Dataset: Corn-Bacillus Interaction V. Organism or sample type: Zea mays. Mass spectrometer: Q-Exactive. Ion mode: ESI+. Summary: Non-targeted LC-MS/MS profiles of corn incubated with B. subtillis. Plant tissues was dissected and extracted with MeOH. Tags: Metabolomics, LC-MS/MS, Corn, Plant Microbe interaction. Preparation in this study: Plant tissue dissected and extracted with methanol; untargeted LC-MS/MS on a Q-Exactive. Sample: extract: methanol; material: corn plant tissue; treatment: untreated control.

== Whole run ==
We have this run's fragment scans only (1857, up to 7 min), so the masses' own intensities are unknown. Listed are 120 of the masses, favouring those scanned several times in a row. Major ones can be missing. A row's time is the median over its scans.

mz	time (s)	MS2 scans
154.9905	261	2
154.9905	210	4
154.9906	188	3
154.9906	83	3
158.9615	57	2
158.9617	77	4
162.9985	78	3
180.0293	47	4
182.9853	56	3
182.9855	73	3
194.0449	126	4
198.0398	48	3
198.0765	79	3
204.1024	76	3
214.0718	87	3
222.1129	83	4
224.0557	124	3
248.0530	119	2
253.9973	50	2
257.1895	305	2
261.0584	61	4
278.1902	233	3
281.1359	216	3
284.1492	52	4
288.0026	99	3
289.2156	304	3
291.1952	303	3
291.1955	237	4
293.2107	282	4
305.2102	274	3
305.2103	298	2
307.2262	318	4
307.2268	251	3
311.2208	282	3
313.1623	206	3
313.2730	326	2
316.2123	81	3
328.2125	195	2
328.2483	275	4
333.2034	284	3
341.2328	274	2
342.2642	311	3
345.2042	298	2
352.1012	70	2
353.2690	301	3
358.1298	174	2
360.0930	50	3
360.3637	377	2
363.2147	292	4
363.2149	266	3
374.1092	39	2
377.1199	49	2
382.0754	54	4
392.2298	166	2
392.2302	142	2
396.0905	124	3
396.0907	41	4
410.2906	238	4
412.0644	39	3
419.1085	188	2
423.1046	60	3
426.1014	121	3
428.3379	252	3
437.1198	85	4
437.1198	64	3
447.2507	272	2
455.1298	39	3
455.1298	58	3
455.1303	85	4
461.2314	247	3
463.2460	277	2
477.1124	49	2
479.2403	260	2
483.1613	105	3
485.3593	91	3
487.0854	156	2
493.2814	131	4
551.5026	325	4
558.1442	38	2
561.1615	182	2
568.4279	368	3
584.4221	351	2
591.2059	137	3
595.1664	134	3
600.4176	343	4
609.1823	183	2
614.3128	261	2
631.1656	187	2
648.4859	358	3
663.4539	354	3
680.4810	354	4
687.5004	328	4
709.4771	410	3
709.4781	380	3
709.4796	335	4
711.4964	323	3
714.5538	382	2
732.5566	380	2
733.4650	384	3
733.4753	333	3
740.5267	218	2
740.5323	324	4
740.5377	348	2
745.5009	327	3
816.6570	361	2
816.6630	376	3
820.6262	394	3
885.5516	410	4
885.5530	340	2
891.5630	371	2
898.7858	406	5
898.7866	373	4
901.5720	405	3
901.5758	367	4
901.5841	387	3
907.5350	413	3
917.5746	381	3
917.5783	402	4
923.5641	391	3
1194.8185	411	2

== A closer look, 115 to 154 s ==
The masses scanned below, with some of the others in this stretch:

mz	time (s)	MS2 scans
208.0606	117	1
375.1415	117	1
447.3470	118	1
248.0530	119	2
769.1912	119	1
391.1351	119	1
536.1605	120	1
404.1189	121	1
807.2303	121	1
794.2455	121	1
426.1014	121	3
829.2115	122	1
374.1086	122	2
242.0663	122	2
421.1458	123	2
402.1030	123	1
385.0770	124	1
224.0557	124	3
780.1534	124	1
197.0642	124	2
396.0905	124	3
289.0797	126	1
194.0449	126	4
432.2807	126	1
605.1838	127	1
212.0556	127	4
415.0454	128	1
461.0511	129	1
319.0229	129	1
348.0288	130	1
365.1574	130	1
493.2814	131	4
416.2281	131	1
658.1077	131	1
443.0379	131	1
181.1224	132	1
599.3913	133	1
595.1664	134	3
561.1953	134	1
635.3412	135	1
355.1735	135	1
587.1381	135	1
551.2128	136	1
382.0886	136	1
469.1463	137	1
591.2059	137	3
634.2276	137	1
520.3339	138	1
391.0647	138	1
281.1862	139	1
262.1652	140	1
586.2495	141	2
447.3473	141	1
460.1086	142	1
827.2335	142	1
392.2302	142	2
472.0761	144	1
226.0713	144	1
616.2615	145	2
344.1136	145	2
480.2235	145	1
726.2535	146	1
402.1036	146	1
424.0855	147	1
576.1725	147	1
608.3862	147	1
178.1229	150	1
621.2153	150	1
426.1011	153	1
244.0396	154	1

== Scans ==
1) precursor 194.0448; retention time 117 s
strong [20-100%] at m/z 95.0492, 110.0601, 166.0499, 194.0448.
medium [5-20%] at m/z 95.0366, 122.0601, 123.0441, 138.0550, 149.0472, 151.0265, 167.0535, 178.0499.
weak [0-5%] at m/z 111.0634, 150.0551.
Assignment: Composition C9H8NO4+; not identified further. Possibly formed in the source. Estimated probability 1.00.
Annotated peaks:
95.0492 C6H7O+ loss of C3HNO3
110.0601 C6H8NO+ loss of C3O3
122.0601 C7H8NO+ loss of C2O3
123.0441 C7H7O2+ loss of C2HNO2
138.0550 C7H8NO2+ loss of C2O2
149.0472 C8H7NO2+•
150.0551 C8H8NO2+ loss of CO2
151.0265 C7H5NO3+•
166.0499 C8H8NO3+ loss of CO
194.0448 C9H8NO4+ precursor

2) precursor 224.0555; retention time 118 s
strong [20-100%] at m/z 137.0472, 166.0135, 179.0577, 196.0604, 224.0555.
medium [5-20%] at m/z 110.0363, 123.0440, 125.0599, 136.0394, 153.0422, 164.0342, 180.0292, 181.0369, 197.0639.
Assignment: Composition C10H10NO5+; not identified further. Possibly formed in the source. Estimated probability 1.00.
Annotated peaks:
110.0363 C6H6O2+•
123.0440 C7H7O2+
125.0599 C7H9O2+ loss of C3HNO3
136.0394 C7H6NO2+ loss of C3H4O3
137.0472 C7H7NO2+•
153.0422 C7H7NO3+•
164.0342 C8H6NO3+ loss of C2H4O2
166.0135 C7H4NO4+ loss of C3H6O
179.0577 C9H9NO3+•
180.0292 C8H6NO4+ loss of C2H4O
181.0369 C8H7NO4+•
196.0604 C9H10NO4+ loss of CO
224.0555 C10H10NO5+ precursor

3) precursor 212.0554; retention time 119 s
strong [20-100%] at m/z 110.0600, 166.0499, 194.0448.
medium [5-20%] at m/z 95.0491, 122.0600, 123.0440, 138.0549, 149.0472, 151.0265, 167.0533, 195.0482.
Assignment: Composition C9H10NO5+; not identified further. Estimated probability 1.00. Class: Benzoxazines.
Annotated peaks:
95.0491 C6H7O+
110.0600 C6H8NO+
122.0600 C7H8NO+ loss of C2H2O4
123.0440 C7H7O2+ loss of C2H3NO3
138.0549 C7H8NO2+ loss of C2H2O3
166.0499 C8H8NO3+ loss of CH2O2
194.0448 C9H8NO4+ loss of H2O

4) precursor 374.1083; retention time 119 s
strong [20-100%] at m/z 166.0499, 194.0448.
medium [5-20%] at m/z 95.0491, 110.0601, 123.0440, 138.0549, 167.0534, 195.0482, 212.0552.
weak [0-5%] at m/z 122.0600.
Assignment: C15H19NO10, [M+H]+: DIMBOA + O-Hex or an isomer (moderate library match). COc1ccc2c(c1)OC(OC1OC(CO)C(O)C(O)C1O)C(=O)N2O. Class: Organooxygen compounds.
Annotated peaks:
95.0491 C6H7O+
110.0601 C6H8NO+
122.0600 C7H8NO+
138.0549 C7H8NO2+
166.0499 C8H8NO3+
194.0448 C9H8NO4+
212.0552 C9H10NO5+

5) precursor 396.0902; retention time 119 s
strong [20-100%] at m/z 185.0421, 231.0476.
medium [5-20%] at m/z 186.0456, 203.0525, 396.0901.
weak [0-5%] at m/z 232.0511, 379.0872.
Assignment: Comes out with scan 4, and together they fit one molecule, C15H19NO10, as [M+H]+ there and [M+Na]+ here. [M+Na]+ of C15H19NO10; probably DIMBOA + O-Hex, COc1ccc2c(c1)OC(OC1OC(CO)C(O)C(O)C1O)C(=O)N2O or a near isomer. Estimated probability 0.86.
Annotated peaks:
185.0421 C6H10NaO5+
203.0525 C6H12NaO6+
231.0476 C7H12NaO7+
396.0901 C15H19NNaO10+ precursor

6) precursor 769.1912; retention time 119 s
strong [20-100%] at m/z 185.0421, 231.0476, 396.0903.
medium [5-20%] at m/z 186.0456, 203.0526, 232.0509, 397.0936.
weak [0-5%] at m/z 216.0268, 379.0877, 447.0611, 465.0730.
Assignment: Elutes with scan 4, and the two masses fit one molecule, C15H19NO10, as [M+H]+ there and [2M+Na]+ here. The ion is then C30H38N2NaO20+.
Annotated peaks:
185.0421 C6H10NaO5+
203.0526 C6H12NaO6+
216.0268 C9H7NNaO4+
231.0476 C7H12NaO7+

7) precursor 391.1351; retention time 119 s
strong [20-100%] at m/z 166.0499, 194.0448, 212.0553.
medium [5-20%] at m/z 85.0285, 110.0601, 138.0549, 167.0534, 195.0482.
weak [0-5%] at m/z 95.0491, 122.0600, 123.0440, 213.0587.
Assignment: Appears at about the same time as scan 4, and together they fit one molecule, C15H19NO10, as [M+H]+ there and [M+NH4]+ here. DIMBOA + O-Hex, COc1ccc2c(c1)OC(OC1OC(CO)C(O)C(O)C1O)C(=O)N2O or a close isomer (C15H19NO10, [M+NH4]+). Estimated probability 0.90. Class: Organooxygen compounds.
Annotated peaks:
85.0285 C4H5O2+
110.0601 C6H8NO+
123.0440 C7H7O2+
138.0549 C7H8NO2+
166.0499 C8H8NO3+
194.0448 C9H8NO4+
212.0553 C9H10NO5+

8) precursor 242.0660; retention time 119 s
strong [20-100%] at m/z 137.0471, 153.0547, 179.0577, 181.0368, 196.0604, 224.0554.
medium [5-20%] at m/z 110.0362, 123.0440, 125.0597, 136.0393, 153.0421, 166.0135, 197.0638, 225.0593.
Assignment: Composition C10H12NO6+; not identified further. Estimated probability 1.00.
Annotated peaks:
123.0440 C7H7O2+
125.0597 C7H9O2+
136.0393 C7H6NO2+
137.0471 C7H7NO2+•
153.0547 C8H9O3+ loss of C2H3NO3
166.0135 C7H4NO4+ loss of C3H8O2
179.0577 C9H9NO3+•
181.0368 C8H7NO4+•
196.0604 C9H10NO4+ loss of CH2O2
224.0554 C10H10NO5+ loss of H2O

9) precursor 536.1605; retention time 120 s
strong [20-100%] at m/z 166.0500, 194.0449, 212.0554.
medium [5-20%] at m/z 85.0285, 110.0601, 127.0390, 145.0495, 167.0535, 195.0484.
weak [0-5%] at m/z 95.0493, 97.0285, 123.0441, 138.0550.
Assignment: Composition C21H30NO15+; not identified further. Estimated probability 1.00. Class: Benzoxazines.
Annotated peaks:
85.0285 C4H5O2+
110.0601 C6H8NO+
127.0390 C6H7O3+
138.0550 C7H8NO2+
145.0495 C6H9O4+
166.0500 C8H8NO3+
194.0449 C9H8NO4+
212.0554 C9H10NO5+

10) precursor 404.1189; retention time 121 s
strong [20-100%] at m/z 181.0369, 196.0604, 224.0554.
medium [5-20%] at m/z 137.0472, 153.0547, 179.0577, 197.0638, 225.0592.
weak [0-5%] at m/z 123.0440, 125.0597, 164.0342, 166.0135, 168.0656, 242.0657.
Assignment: [M+H]+ of C16H21NO11; a weak lead is COc1ccc2c(c1OC)OC(OC1OC(CO)C(O)C(O)C1O)C(=O)N2O or something close to it. Estimated probability 0.58. Class: Organooxygen compounds.
Annotated peaks:
137.0472 C7H7NO2+•
153.0547 C8H9O3+
181.0369 C8H7NO4+•
196.0604 C9H10NO4+
224.0554 C10H10NO5+
242.0657 C10H12NO6+

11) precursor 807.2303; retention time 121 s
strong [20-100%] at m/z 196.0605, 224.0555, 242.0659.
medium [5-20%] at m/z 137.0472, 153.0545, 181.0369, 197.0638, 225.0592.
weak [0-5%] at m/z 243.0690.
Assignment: Elutes with scan 10, and the two masses fit one molecule, C16H21NO11, as [M+H]+ there and [2M+H]+ here. That would make the ion C32H43N2O22+.
Annotated peaks:
153.0545 C8H9O3+
181.0369 C8H7NO4+•
196.0605 C9H10NO4+
224.0555 C10H10NO5+
242.0659 C10H12NO6+

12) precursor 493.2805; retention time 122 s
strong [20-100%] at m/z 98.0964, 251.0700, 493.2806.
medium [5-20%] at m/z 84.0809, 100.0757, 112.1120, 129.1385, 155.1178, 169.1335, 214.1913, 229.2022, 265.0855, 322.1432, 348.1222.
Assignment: Likely formula C28H36N4O4 ([M+H]+, ion C28H37N4O4+). Estimated probability 0.99.
Candidates for C28H36N4O4 [M+H]+, with the chance of each:
O=C1C2c3cc(ccc3OC2c2ccc(O)cc2)C2CC(O)=NCCCN1CCCCNCCCN2 0.28
O=C1CC2NCCCNCCCCN(CCCN1)C(=O)C=Cc1ccc(O)c(c1)Oc1ccc2cc1 0.17
O=C1CC2NCCCCNCCCN(CCCN1)C(=O)C1c3cc2ccc3OC1c1ccc(O)cc1 0.05
O=C1CC2NCCCNCCCCN(CCCN1)C(=O)C1c3c(cccc32)OC1c1ccc(O)cc1 0.04
none of these 0.46
Annotated peaks:
84.0809 C5H10N+
98.0964 C6H12N+
100.0757 C5H10NO+
112.1120 C7H14N+
129.1385 C7H17N2+
155.1178 C8H15N2O+
169.1335 C9H17N2O+
214.1913 C11H24N3O+
229.2022 C11H25N4O+
251.0700 C16H11O3+
265.0855 C17H13O3+
322.1432 C20H20NO3+
348.1222 C21H18NO4+
493.2806 C28H37N4O4+ precursor

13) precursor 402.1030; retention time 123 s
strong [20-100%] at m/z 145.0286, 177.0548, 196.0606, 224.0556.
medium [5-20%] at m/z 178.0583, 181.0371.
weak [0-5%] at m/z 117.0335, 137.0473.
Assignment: Composition C16H20NO11+; not identified further. Estimated probability 0.96.
Annotated peaks:
145.0286 C9H5O2+
177.0548 C10H9O3+
196.0606 C9H10NO4+
224.0556 C10H10NO5+

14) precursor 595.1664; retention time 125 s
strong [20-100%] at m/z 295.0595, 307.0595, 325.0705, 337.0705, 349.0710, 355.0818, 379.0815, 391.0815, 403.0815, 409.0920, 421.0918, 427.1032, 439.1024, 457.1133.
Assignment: Vicenin 2, C27H30O15, [M+H]+, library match (level 2). SMILES O=c1cc(-c2ccc(O)cc2)oc2c(C3OC(CO)C(O)C(O)C3O)c(O)c(C3OC(CO)C(O)C(O)C3O)c(O)c12 Ambiguous: 5,7-dihydroxy-3-(4-hydroxyphenyl)-6,8-bis[3,4,5-trihydroxy-6-(hydroxymethyl)oxan-2-yl]chromen-4-one (O=c1c(-c2ccc(O)cc2)coc2c(C3OC(CO)C(O)C(O)C3O)c(O)c(C3OC(CO)C(O)C(O)C3O)c(O)c12) fits too. Compound class: Flavonoids.
Annotated peaks:
295.0595 C17H11O5+
307.0595 C18H11O5+
325.0705 C18H13O6+
337.0705 C19H13O6+
355.0818 C19H15O7+
427.1032 C22H19O9+
457.1133 C23H21O10+

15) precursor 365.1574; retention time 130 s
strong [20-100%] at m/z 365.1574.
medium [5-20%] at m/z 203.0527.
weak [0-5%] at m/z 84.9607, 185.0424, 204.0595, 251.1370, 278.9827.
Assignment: Likely formula C17H26O7 ([M+Na]+, ion C17H26NaO7+). Estimated probability 0.97.
Candidates for C17H26O7 [M+Na]+, with the chance of each:
CC(C)(CCc1ccc(O)cc1)OC1OC(CO)C(O)C(O)C1O 0.27
Jasmolone glucoside, CCC=CCC1=C(C)C(OC2OC(CO)C(O)C(O)C2O)CC1=O 0.04
none of these 0.69
Annotated peaks:
185.0424 C6H10NaO5+
203.0527 C6H12NaO6+
365.1574 C17H26NaO7+ precursor

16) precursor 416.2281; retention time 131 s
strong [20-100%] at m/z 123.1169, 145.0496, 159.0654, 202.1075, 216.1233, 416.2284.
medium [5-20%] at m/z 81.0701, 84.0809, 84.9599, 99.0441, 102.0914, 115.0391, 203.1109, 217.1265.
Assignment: Likely formula C20H33NO8 ([M+H]+, ion C20H34NO8+). Estimated probability 0.93.
Annotated peaks:
81.0701 C6H9+
84.0809 C5H10N+
99.0441 C5H7O2+
102.0914 C5H12NO+
115.0391 C5H7O3+
123.1169 C9H15+
145.0496 C6H9O4+
159.0654 C7H11O4+
202.1075 C9H16NO4+
216.1233 C10H18NO4+
416.2284 C20H34NO8+ precursor

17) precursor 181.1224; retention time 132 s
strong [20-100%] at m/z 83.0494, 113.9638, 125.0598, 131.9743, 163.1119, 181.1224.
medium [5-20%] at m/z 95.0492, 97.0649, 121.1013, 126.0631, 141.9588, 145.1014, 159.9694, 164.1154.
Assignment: Likely formula C11H16O2 ([M+H]+, ion C11H17O2+). Estimated probability 0.92.
Annotated peaks:
83.0494 C5H7O+ loss of C6H10O
95.0492 C6H7O+ loss of C5H10O
97.0649 C6H9O+ loss of C5H8O
121.1013 C9H13+ loss of C2H4O2
125.0598 C7H9O2+ loss of C4H8
145.1014 C11H13+ loss of 2 H2O
163.1119 C11H15O+ loss of H2O
181.1224 C11H17O2+ precursor

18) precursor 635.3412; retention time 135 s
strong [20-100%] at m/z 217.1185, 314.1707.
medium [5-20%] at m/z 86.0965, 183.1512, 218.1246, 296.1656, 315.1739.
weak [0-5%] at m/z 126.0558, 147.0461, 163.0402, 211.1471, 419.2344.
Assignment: Likely formula C30H46N6O9 ([M+H]+, ion C30H47N6O9+). Estimated probability 0.91.
Candidates for C30H46N6O9 [M+H]+, with the chance of each:
CC(C)CC(NC(=O)C1CCCN1C(=O)C1CCC(=O)N1)C(=O)N1CCCC1C(=O)N1CCCC1C(=O)NC(C(=O)O)C(C)O (in silico) 0.13
CCC(C)C(NC(=O)C1CCCN1C(=O)C1CCC(=O)N1)C(=O)N1CCCC1C(=O)N1CCCC1C(=O)NC(C(=O)O)C(C)O (in silico) 0.03
none of these 0.84
Annotated peaks:
86.0965 C5H12N+
126.0558 C6H8NO2+
296.1656 C19H22NO2+
314.1707 C14H24N3O5+

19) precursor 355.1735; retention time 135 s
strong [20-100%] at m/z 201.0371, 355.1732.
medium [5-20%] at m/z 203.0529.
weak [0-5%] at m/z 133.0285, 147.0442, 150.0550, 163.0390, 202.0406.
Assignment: Likely formula C16H28O7 ([M+Na]+, ion C16H28NaO7+). Estimated probability 0.96.
Annotated peaks:
147.0442 C9H7O2+
163.0390 C9H7O3+
201.0371 C6H10NaO6+
203.0529 C6H12NaO6+
355.1732 C16H28NaO7+ precursor

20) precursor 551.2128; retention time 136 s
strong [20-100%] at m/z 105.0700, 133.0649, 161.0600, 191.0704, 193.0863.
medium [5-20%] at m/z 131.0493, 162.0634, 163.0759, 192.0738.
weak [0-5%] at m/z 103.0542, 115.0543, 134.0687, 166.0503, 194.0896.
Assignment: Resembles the [M+H-H2O]+ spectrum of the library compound (COc1ccc(C(OC2OC(CO)C(O)C(O)C2O)C(CO)Oc2ccc(C=CCO)cc2OC)cc1O, m/z 521.2017); the precursor differs by +CH2O. That gives C27H35O12+. The scaffold is a hypothesis.
Annotated peaks:
103.0542 C8H7+
105.0700 C8H9+
115.0543 C9H7+
131.0493 C9H7O+
133.0649 C9H9O+
161.0600 C10H9O2+
163.0759 C10H11O2+
191.0704 C11H11O3+
193.0863 C11H13O3+

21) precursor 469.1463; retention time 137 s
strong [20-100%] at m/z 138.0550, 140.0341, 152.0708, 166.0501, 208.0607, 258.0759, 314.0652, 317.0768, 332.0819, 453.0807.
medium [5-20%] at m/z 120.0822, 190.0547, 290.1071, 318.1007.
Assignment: Probably not a sample metabolite as such: calcium adduct ion, CaC17H30N2O9Na+. Estimated probability 0.59.

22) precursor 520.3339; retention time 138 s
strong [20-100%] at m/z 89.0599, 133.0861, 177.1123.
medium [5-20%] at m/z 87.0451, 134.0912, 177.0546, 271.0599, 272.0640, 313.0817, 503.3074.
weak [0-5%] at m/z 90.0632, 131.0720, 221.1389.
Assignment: Putatively undecaethylene glycol (C22H46O12, [M+NH4]+): OCCOCCOCCOCCOCCOCCOCCOCCOCCOCCOCCO. Compound class: Organic oxygen compounds / Organooxygen compounds.
Annotated peaks:
87.0451 C4H7O2+
89.0599 C4H9O2+ from *CCOCCO
133.0861 C6H13O3+ from *CCOCCOCCO
177.1123 C8H17O4+ from *CCOCCOCCOCCO
221.1389 C10H21O5+ from *CCOCCOCCOCCOCCO
503.3074 C22H47O12+ loss of NH3

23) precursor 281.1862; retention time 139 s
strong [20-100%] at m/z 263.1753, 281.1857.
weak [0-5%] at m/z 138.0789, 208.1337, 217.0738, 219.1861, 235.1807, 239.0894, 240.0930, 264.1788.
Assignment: Likely formula C15H24N2O3 ([M+H]+, ion C15H25N2O3+). Estimated probability 0.85.
Annotated peaks:
208.1337 C12H18NO2+ loss of C3H7NO
235.1807 C14H23N2O+ loss of CH2O2
263.1753 C15H23N2O2+ loss of H2O
281.1857 C15H25N2O3+ precursor

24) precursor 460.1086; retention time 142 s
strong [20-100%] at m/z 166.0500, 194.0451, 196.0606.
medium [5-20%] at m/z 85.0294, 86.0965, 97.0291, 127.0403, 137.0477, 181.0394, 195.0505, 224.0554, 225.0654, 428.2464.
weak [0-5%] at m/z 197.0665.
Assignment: Likely formula C18H21NO13 ([M+H]+, ion C18H22NO13+). Estimated probability 0.97.
Candidates for C18H21NO13 [M+H]+, with the chance of each:
COc1ccc2c(c1)OC(OC1OC(COC(=O)CC(=O)O)C(O)C(O)C1O)C(=O)N2O (in silico) 0.13
none of these 0.87
Annotated peaks:
85.0294 C4H5O2+
86.0965 C5H12N+
97.0291 C5H5O2+
166.0500 C8H8NO3+
194.0451 C9H8NO4+
196.0606 C9H10NO4+
224.0554 C10H10NO5+

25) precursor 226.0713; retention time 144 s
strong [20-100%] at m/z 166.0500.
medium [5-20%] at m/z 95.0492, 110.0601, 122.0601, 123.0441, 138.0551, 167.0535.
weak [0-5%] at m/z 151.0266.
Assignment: Composition C10H12NO5+; not identified further. Estimated probability 1.00.
Annotated peaks:
95.0492 C6H7O+
110.0601 C6H8NO+
122.0601 C7H8NO+
123.0441 C7H7O2+
138.0551 C7H8NO2+ loss of C3H4O3
166.0500 C8H8NO3+ loss of C2H4O2

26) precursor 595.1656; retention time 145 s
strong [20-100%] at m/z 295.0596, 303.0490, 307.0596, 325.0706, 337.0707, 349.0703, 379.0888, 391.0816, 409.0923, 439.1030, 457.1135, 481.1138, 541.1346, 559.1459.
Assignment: Composition C27H31O15+; not identified further. Estimated probability 1.00.
Annotated peaks:
295.0596 C17H11O5+
303.0490 C15H11O7+
307.0596 C18H11O5+
325.0706 C18H13O6+
337.0707 C19H13O6+
379.0888 C14H19O12+
457.1135 C23H21O10+
481.1138 C25H21O10+
541.1346 C27H25O12+ loss of 3 H2O
559.1459 C27H27O13+ loss of 2 H2O

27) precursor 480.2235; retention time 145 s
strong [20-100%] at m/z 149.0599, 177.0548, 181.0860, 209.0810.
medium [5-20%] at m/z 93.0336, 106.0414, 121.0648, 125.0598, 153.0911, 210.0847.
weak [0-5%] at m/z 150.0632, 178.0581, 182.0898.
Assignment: Likely formula C24H30O9 ([M+NH4]+, ion C24H34NO9+). Estimated probability 0.96.
Annotated peaks:
93.0336 C6H5O+
121.0648 C8H9O+
125.0598 C7H9O2+
149.0599 C9H9O2+
153.0911 C9H13O2+
177.0548 C10H9O3+
181.0860 C10H13O3+
209.0810 C11H13O4+

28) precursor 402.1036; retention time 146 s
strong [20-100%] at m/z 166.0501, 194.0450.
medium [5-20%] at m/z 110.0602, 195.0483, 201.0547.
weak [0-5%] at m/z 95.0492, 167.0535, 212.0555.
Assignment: Likely formula C16H19NO11 ([M+H]+, ion C16H20NO11+). Estimated probability 0.99.
Annotated peaks:
110.0602 C6H8NO+
166.0501 C8H8NO3+
194.0450 C9H8NO4+
201.0547 C12H9O3+

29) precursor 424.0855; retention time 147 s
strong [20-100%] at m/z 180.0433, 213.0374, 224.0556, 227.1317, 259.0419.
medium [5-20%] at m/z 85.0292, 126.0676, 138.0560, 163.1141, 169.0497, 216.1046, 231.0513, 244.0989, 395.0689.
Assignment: Comes out with scan 28, and together they fit one molecule, C16H19NO11, as [M+H]+ there and [M+Na]+ here. So this ion is probably C16H19NNaO11+.
Annotated peaks:
85.0292 C4H5O2+
138.0560 C7H8NO2+
169.0497 C8H9O4+
213.0374 C7H10NaO6+
224.0556 C10H10NO5+
231.0513 C9H11O7+
259.0419 C8H12NaO8+

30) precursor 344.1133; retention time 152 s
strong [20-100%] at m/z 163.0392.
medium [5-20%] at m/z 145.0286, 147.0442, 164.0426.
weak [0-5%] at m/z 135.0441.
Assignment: Composition C18H18NO6+; not identified further. Estimated probability 1.00.
Annotated peaks:
135.0441 C8H7O2+
145.0286 C9H5O2+
147.0442 C9H7O2+
163.0392 C9H7O3+

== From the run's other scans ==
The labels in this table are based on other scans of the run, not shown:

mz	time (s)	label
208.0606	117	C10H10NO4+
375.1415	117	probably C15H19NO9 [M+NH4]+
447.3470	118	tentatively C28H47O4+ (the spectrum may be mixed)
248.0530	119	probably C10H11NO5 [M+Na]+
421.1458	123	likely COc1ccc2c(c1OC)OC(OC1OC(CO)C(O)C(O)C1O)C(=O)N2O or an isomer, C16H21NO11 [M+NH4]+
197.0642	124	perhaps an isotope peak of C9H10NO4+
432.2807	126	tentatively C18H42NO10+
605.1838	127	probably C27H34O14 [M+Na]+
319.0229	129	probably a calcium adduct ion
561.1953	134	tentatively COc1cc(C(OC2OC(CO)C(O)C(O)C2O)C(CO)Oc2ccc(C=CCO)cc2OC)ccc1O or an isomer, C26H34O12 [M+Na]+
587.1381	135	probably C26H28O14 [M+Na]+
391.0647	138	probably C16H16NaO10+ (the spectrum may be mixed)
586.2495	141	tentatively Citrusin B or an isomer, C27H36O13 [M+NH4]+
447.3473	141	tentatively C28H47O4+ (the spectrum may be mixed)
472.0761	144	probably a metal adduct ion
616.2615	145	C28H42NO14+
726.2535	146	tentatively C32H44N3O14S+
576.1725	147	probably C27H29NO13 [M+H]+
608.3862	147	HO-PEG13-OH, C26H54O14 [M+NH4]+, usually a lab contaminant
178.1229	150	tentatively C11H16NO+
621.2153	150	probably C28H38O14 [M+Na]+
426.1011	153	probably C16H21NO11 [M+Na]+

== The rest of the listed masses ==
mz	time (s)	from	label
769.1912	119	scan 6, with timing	probably [2M+Na]+ of the molecule that gives 391.1351 (DIMBOA + O-Hex or an isomer)
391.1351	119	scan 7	DIMBOA + O-Hex or an isomer, C15H19NO10 [M+NH4]+
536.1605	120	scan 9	C21H30NO15+
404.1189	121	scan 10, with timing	probably [M+H]+ of the molecule that gives 421.1458 (C16H21NO11)
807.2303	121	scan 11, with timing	probably [2M+H]+ of the molecule that gives 421.1458 (C16H21NO11)
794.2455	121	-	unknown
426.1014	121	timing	probably [M+Na]+ of the molecule that gives 421.1458 (C16H21NO11)
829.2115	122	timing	probably [2M+Na]+ of the molecule that gives 421.1458 (C16H21NO11)
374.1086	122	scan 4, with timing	probably [M+H]+ of the molecule that gives 391.1351 (DIMBOA + O-Hex or an isomer)
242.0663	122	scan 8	C10H12NO6+
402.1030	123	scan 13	C16H20NO11+
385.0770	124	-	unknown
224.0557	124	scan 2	C10H10NO5+
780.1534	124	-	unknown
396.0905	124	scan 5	likely DIMBOA + O-Hex or an isomer, C15H19NO10 [M+Na]+
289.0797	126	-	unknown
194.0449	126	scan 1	C9H8NO4+
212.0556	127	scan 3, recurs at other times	C9H10NO5+ (perhaps background, or a peak's tail)
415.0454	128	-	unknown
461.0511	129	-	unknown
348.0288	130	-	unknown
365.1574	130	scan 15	probably C17H26O7 [M+Na]+
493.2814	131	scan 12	probably C28H36N4O4 [M+H]+
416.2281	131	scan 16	probably C20H33NO8 [M+H]+
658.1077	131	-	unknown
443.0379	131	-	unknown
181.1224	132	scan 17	probably C11H16O2 [M+H]+
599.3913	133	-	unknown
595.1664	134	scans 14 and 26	putatively Vicenin 2 or an isomer, C27H30O15 [M+H]+
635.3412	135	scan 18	probably C30H46N6O9 [M+H]+
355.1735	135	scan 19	probably C16H28O7 [M+Na]+
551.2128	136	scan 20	C27H35O12+
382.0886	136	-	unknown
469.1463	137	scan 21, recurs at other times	probably a calcium adduct ion (perhaps background, or a peak's tail)
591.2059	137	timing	probably [M+Na]+ of the molecule that gives 586.2495 (tentatively Citrusin B or an isomer)
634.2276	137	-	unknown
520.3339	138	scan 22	putatively undecaethylene glycol, C22H46O12 [M+NH4]+, usually a lab contaminant
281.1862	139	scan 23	probably C15H24N2O3 [M+H]+
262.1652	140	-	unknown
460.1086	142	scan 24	probably C18H21NO13 [M+H]+
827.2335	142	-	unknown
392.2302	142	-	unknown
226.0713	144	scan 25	C10H12NO5+
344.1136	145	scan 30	C18H18NO6+
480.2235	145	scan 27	probably C24H30O9 [M+NH4]+
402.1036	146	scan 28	probably C16H19NO11 [M+H]+
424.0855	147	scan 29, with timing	probably [M+Na]+ of the molecule that gives 402.1036 (C16H19NO11)
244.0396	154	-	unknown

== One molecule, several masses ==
- At 119 s, 3 masses probably come from one molecule, DIMBOA + O-Hex or an isomer (C15H19NO10): 391.1351 [M+NH4]+, 374.1086 [M+H]+ and 769.1912 [2M+Na]+.
- At 123 s, 5 masses probably come from one molecule, likely COc1ccc2c(c1OC)OC(OC1OC(CO)C(O)C(O)C1O)C(=O)N2O or an isomer (C16H21NO11): 421.1458 [M+NH4]+, 404.1189 [M+H]+, 426.1014 [M+Na]+, 807.2303 [2M+H]+ and 829.2115 [2M+Na]+.
- At 141 s, 2 masses probably come from one molecule, tentatively Citrusin B or an isomer (C27H36O13): 586.2495 [M+NH4]+ and 591.2059 [M+Na]+.
- At 146 s, 2 masses probably come from one molecule, C16H19NO11: 402.1036 [M+H]+ and 424.0855 [M+Na]+.